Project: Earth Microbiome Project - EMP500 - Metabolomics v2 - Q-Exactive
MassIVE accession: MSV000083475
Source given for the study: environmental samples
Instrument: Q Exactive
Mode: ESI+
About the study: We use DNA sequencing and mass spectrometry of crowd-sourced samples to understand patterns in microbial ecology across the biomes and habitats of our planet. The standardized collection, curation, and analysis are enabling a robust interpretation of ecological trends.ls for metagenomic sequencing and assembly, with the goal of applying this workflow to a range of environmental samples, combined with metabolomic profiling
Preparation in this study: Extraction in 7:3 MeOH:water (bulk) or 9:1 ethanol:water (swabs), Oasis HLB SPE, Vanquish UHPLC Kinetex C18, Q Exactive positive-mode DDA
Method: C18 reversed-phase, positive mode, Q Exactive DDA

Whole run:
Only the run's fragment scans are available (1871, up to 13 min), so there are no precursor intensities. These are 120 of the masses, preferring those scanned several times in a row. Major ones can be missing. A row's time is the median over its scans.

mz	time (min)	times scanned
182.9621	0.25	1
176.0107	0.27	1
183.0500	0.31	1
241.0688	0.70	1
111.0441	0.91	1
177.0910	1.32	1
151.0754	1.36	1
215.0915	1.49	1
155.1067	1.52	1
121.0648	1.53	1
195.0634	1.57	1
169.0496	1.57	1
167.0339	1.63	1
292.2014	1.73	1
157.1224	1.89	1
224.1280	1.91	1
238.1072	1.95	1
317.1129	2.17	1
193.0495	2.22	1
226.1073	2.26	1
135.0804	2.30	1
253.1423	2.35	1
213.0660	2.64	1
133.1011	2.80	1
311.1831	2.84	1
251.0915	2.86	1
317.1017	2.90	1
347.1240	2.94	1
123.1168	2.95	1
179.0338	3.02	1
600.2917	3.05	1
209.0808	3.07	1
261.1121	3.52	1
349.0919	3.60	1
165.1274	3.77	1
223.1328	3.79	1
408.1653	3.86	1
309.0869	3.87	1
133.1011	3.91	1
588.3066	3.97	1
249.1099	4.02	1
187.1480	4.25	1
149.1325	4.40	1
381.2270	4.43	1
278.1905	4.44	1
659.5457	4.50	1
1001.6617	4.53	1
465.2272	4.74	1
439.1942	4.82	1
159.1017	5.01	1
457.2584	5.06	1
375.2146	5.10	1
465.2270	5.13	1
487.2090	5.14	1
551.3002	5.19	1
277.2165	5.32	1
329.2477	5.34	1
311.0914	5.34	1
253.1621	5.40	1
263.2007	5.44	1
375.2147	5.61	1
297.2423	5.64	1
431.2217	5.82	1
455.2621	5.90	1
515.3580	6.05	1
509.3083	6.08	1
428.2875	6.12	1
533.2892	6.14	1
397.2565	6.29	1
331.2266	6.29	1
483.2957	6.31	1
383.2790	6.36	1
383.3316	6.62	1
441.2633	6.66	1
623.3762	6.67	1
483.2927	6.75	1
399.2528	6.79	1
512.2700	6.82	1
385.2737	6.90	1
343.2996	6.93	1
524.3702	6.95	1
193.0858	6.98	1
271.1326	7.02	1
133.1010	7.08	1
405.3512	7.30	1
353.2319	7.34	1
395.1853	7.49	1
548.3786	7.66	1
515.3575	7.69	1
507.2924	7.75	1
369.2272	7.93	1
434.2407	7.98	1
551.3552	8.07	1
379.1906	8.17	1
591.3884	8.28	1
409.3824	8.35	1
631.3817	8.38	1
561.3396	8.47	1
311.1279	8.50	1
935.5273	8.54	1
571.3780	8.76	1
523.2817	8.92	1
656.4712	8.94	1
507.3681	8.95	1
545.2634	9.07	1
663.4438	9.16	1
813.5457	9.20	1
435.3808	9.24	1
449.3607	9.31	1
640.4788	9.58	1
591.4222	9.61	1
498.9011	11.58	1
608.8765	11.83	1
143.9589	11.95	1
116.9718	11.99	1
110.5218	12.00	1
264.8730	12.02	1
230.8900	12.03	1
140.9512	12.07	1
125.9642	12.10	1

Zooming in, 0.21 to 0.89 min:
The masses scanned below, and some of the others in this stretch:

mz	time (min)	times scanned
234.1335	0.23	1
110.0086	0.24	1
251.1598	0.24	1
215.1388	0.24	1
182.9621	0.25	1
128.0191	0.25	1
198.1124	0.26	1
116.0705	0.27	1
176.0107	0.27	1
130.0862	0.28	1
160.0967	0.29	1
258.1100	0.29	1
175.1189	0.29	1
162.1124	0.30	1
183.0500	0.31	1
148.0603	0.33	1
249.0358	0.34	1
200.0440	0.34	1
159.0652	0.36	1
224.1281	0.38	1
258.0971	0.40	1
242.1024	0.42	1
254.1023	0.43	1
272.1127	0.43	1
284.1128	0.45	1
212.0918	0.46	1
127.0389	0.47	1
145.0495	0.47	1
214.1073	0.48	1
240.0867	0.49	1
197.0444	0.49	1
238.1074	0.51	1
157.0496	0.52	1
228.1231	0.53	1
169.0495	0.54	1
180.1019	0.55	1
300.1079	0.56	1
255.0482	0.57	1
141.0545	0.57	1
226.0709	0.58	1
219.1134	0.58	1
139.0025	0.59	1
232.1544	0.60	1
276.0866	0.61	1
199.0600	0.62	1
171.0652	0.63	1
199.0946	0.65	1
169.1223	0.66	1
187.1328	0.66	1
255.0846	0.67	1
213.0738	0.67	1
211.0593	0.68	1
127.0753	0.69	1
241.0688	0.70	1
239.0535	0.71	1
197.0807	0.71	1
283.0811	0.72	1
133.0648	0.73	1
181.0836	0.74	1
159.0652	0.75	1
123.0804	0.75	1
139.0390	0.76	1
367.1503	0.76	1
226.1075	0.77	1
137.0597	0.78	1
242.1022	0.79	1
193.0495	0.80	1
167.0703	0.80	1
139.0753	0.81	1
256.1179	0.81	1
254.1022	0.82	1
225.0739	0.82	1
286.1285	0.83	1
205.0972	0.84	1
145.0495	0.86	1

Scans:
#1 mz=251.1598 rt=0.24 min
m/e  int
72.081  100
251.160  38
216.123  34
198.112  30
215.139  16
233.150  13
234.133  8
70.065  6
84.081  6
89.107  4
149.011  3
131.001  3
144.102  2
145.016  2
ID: C10H23N2O5+; most likely C10H22N2O5 as [M+H]+. No structure assigned. Estimated probability 1.00. Class: Organooxygen compounds.
Possible structures for C10H22N2O5 [M+H]+ (probability):
  NCCCCNCC(=O)C(O)C(O)C(O)CO (in silico): 0.05
  NCCCCNC1C(O)OC(CO)C(O)C1O (in silico): 0.04
  NCCCCNCC1(O)OC(CO)C(O)C1O (in silico): 0.04
  NCCCCNC(C=O)C(O)C(O)C(O)CO (in silico): 0.03
  not listed: 0.84

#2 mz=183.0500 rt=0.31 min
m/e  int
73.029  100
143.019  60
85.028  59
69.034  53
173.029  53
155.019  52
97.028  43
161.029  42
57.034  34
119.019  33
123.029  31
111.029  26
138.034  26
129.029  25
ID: Neutral losses: C2H4 to 155.019, C2H4O2 to 123.029. Small ions: 73.029 C3H5O2+.

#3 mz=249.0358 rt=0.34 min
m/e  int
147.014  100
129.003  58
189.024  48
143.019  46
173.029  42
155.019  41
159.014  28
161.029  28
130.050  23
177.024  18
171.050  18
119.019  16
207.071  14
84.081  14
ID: Not annotated.

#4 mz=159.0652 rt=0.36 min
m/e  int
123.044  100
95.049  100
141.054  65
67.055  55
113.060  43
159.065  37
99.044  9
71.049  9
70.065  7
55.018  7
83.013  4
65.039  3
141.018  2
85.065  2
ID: Ion formula C7H11O4+; adduct and structure open. Estimated probability 1.00.

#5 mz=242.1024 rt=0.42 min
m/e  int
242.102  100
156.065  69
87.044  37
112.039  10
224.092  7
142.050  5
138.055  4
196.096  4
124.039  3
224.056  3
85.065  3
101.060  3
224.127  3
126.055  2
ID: Ion formula C11H16NO5+; adduct and structure open. Estimated probability 0.99.

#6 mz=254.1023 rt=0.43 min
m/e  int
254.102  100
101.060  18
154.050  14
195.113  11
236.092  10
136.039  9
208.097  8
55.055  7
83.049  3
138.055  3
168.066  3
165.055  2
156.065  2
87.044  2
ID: C12H16NO5+; most likely C12H15NO5 as [M+H]+. No structure assigned. Estimated probability 0.95.

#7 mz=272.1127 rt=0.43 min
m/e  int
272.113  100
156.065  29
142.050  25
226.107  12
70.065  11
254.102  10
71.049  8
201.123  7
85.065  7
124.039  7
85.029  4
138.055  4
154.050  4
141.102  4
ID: Ion formula C12H18NO6+; adduct and structure open. Estimated probability 0.99.

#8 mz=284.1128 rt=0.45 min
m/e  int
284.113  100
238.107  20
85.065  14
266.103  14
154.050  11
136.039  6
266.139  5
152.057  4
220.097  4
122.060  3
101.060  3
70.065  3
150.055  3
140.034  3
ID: Ion formula C13H18NO6+; adduct and structure open. Estimated probability 0.99.

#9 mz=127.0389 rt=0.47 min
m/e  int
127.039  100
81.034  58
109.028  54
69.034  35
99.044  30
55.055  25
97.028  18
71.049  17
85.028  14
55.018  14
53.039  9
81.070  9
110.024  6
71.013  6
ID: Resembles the [M+H-H2O]+ spectrum of Monomethyl glutaric acid (COC(=O)CCCC(=O)O, m/z 129.0546); the precursor differs by -H2. (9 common, 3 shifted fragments) That gives C6H7O3+. The link is tentative.

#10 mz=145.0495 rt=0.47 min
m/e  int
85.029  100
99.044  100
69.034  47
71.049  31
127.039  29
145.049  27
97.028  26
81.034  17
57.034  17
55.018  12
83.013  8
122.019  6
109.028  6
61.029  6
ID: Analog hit: Monomethyl glutaric acid | COC(=O)CCCC(=O)O | [M+H-H2O]+ | delta +15.9949 | +O. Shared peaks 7, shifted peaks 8. Ion formula C6H9O4+. Suggests an extra oxygen (hydroxylated or oxidized form).

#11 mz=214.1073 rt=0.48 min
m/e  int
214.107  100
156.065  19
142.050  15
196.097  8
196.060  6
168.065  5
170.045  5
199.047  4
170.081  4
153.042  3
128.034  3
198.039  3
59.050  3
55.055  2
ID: C10H16NO4+; most likely C10H15NO4 as [M+H]+. No structure assigned. Estimated probability 0.74.

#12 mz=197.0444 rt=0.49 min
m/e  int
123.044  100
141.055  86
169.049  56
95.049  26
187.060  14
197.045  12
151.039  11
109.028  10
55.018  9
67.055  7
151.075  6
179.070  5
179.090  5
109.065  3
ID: Ion formula C9H9O5+; adduct and structure open. Estimated probability 0.98.

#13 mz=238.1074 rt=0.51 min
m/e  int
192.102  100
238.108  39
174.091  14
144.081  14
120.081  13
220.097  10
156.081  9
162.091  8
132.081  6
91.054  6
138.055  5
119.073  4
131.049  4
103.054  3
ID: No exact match. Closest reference: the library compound, O=C(O)C(Cc1ccccc1)NCC(O)CO ([M+H]+ 240.1230), shifted by -2.0157 (-H2). (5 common, 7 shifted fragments) That gives C12H15NO4 ([M+H]+). Most simply two fewer hydrogens (one more ring or double bond), position undetermined. The formula is firmer than the structure.

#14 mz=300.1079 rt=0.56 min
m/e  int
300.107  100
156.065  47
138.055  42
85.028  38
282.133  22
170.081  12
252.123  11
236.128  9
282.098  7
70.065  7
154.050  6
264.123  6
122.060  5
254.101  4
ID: Ion formula C13H18NO7+; adduct and structure open. Estimated probability 0.98.

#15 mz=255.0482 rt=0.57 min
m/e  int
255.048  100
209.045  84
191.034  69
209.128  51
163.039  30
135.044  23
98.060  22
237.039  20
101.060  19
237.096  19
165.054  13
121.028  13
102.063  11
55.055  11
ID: Small ions: 101.060 C5H9O2+, 55.055 C4H7+.

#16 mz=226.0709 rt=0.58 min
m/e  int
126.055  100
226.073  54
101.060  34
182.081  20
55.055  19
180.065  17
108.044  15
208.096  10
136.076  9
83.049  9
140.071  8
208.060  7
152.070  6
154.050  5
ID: C10H12NO5+; most likely C10H11NO5 as [M+H]+. No structure assigned. Estimated probability 0.82.

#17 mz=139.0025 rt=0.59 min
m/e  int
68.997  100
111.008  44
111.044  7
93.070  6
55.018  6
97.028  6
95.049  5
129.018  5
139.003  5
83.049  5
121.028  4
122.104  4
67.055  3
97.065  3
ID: Ion formula C6H3O4+; adduct and structure open. Estimated probability 0.99.
Possible structures for C6H4O5 [M+H-H2O]+ (probability):
  4-hydroxy-6-oxopyran-3-carboxylic acid, O=C(O)c1coc(=O)cc1O: 0.14
  2-hydroxy-6-oxopyran-4-carboxylic acid, O=C(O)c1cc(O)oc(=O)c1: 0.09
  4-hydroxy-6-oxopyran-2-carboxylic acid, O=C(O)c1cc(O)cc(=O)o1: 0.08
  not listed: 0.69

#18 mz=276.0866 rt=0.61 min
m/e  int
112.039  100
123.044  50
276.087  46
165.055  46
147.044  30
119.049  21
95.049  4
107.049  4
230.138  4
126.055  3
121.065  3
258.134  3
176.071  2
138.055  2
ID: Ion formula C14H14NO5+; adduct and structure open. Estimated probability 0.99.

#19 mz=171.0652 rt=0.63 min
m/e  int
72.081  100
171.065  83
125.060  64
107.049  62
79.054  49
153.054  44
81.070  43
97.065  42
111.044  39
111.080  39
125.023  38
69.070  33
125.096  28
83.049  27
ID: Neutral losses: H2O to 153.054, CH2O2 to 125.060, CH2O2 + H2O to 107.049, C2H2O3 to 97.065. Small ions: 153.054 C8H9O3+, 125.060 C7H9O2+, 107.049 C7H7O+, 81.070 C6H9+, 79.054 C6H7+.

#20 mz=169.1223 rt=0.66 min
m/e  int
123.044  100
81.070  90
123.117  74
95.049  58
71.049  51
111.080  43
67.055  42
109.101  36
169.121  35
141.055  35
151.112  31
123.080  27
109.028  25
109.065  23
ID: Neutral losses: H2O to 151.112, CH2O2 to 123.117, C2H6O to 123.080, C2H4O2 to 109.101. Ion formula C10H17O2+; adduct and structure open. Estimated probability 1.00.

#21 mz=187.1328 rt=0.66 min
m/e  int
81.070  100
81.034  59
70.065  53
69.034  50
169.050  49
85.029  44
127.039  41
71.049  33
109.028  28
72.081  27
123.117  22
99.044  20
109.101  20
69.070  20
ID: Neutral losses: CH2O2 + H2O to 123.117. Small ions: 123.117 C9H15+, 85.029 C4H5O2+, 81.070 C6H9+, 71.049 C4H7O+, 69.034 C4H5O+.

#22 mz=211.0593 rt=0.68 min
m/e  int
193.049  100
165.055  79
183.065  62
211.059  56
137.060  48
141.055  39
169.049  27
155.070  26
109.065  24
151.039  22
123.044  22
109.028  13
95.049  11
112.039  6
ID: Ion formula C10H11O5+; adduct and structure open. Estimated probability 1.00.

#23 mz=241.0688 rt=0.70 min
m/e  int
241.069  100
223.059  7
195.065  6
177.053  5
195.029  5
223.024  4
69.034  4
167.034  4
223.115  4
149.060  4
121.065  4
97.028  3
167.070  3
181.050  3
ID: Neutral losses: H2O to 223.059, CH2O2 + H2O to 177.053. Small ions: 167.070 C9H11O3+, 121.065 C8H9O+, 97.028 C5H5O2+, 69.034 C4H5O+.

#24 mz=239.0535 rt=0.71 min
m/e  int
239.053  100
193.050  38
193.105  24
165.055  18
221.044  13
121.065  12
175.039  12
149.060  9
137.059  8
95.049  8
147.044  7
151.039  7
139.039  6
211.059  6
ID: Neutral losses: CO to 211.059. Tentative composition C9H12NaO6+. This ion alone may not settle the call.

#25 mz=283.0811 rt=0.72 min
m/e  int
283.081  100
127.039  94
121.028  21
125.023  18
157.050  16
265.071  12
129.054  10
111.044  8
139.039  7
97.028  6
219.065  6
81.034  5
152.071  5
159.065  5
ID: C13H15O7+; most likely C13H14O7 as [M+H]+. No structure assigned. Estimated probability 0.77.

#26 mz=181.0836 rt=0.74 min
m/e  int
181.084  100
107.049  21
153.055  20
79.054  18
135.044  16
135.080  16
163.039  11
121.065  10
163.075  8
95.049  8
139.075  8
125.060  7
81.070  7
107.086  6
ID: Ion formula C8H14NaO3+; adduct and structure open. This ion alone may not settle the call. Estimated probability 0.90.

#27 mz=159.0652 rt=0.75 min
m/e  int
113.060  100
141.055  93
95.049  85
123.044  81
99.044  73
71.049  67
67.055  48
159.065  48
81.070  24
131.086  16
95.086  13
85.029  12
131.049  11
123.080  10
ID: Ion formula C7H11O4+; adduct and structure open. Estimated probability 1.00.

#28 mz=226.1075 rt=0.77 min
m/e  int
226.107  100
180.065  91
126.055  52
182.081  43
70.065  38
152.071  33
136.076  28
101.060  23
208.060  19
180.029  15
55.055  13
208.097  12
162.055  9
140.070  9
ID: C11H16NO4+; most likely C11H15NO4 as [M+H]+. No structure assigned. Estimated probability 0.90.
Possible structures for C11H15NO4 [M+H]+ (probability):
  5-(3-hydroxy-2-methyl-4-oxo-1-pyridinyl)pentanoic acid, Cc1c(O)c(=O)ccn1CCCCC(=O)O: 0.04
  Cc1cc(O)cc(=O)n1CCCCC(=O)O (in silico): 0.04
  4-(3,4-dimethyl-2,5-dioxopyrrol-1-yl)pentanoic acid, CC1=C(C)C(=O)N(C(C)CCC(=O)O)C1=O: 0.03
  not listed: 0.89

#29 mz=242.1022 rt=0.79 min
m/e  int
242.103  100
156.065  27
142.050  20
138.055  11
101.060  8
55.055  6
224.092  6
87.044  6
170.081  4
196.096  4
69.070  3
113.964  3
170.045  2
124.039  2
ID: Ion formula C11H16NO5+; adduct and structure open. Estimated probability 0.99.

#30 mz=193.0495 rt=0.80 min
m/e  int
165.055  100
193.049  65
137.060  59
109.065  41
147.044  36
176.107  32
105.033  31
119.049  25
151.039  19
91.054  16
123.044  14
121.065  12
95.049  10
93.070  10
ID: Ion formula C10H9O4+; adduct and structure open. Estimated probability 1.00.

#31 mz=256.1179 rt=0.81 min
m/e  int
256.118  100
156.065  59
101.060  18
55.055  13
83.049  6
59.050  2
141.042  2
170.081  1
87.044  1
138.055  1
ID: Ion formula C12H18NO5+; adduct and structure open. Estimated probability 1.00. Class: Pyridines and derivatives.

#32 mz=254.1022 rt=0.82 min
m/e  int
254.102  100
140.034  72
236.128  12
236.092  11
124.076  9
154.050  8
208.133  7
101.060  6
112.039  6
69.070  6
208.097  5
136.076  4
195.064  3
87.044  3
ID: C12H16NO5+; most likely C12H15NO5 as [M+H]+. No structure assigned. Estimated probability 0.94.

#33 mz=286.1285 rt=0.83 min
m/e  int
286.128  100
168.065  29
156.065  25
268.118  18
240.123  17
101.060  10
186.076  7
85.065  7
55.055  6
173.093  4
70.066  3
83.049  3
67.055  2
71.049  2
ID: C13H20NO6+; most likely C13H19NO6 as [M+H]+. No structure assigned. Estimated probability 0.87.

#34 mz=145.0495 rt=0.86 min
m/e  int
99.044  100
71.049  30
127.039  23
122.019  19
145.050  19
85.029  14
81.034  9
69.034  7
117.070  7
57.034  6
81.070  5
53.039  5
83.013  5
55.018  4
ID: Level 3: related to the [M+H-H2O]+ ion of Monomethyl glutaric acid, COC(=O)CCCC(=O)O, with +O (+15.9949 Da). (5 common, 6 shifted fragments) Ion formula C6H9O4+. The scaffold is a hypothesis.

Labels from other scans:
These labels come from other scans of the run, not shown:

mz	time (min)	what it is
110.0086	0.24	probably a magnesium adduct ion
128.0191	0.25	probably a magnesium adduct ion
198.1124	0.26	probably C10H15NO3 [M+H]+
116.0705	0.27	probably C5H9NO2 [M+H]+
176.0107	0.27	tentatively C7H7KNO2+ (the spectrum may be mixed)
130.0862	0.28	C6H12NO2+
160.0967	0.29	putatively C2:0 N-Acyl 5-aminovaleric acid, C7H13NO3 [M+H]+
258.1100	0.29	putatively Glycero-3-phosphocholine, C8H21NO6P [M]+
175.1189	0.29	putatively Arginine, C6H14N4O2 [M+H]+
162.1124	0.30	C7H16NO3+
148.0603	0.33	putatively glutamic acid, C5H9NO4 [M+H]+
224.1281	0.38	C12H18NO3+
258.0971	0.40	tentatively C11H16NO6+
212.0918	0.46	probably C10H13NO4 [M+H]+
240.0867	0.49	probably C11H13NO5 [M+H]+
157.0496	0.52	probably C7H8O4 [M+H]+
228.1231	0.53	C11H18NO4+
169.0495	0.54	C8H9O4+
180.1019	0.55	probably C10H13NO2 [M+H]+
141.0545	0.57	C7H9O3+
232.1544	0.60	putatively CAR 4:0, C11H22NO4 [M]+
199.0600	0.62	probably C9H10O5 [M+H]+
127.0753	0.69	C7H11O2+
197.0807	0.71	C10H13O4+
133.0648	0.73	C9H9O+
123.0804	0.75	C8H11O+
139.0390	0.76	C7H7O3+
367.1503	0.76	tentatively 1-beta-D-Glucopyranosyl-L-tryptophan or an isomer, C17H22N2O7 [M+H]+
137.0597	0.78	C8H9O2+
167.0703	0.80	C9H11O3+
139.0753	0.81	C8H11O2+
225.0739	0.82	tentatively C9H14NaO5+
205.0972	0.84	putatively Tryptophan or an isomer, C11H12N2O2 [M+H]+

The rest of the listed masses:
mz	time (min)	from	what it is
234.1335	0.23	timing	probably [M+H-NH3]+ of the molecule that gives 251.1598 (C10H22N2O5)
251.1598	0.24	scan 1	probably C10H22N2O5 [M+H]+
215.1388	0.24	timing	probably [M+H-2H2O]+ of the molecule that gives 251.1598 (C10H22N2O5)
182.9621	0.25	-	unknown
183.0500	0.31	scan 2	unknown
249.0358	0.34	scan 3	unknown
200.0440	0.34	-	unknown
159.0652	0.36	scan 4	C7H11O4+
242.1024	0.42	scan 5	C11H16NO5+
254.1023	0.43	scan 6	probably C12H15NO5 [M+H]+
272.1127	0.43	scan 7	C12H18NO6+
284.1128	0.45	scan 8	C13H18NO6+
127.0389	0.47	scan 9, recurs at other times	C6H7O3+ (perhaps background, or a peak's tail)
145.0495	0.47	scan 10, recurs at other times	C6H9O4+ (perhaps background, or a peak's tail)
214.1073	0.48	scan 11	probably C10H15NO4 [M+H]+
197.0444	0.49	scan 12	C9H9O5+
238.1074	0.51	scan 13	probably C12H15NO4 [M+H]+
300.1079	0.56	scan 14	C13H18NO7+
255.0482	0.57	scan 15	unknown
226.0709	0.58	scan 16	probably C10H11NO5 [M+H]+
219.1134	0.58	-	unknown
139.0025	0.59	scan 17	C6H3O4+
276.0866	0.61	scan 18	C14H14NO5+
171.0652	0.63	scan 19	unknown
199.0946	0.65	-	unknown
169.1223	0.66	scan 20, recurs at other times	C10H17O2+ (perhaps background, or a peak's tail)
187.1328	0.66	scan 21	unknown
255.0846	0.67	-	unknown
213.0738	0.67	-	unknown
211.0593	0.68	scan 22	C10H11O5+
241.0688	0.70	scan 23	unknown
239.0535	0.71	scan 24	tentatively C9H12NaO6+
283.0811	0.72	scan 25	probably C13H14O7 [M+H]+
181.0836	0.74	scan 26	probably C8H14NaO3+
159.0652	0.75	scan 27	C7H11O4+
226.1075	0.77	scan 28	probably C11H15NO4 [M+H]+
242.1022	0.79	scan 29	C11H16NO5+
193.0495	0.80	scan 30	C10H9O4+
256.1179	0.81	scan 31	C12H18NO5+
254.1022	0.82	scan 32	probably C12H15NO5 [M+H]+
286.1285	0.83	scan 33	probably C13H19NO6 [M+H]+
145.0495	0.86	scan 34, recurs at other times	C6H9O4+ (perhaps background, or a peak's tail)

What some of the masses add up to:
- At 0.24 min, 3 masses probably come from one molecule, C10H22N2O5: 251.1598 [M+H]+, 215.1388 [M+H-2H2O]+ and 234.1335 [M+H-NH3]+.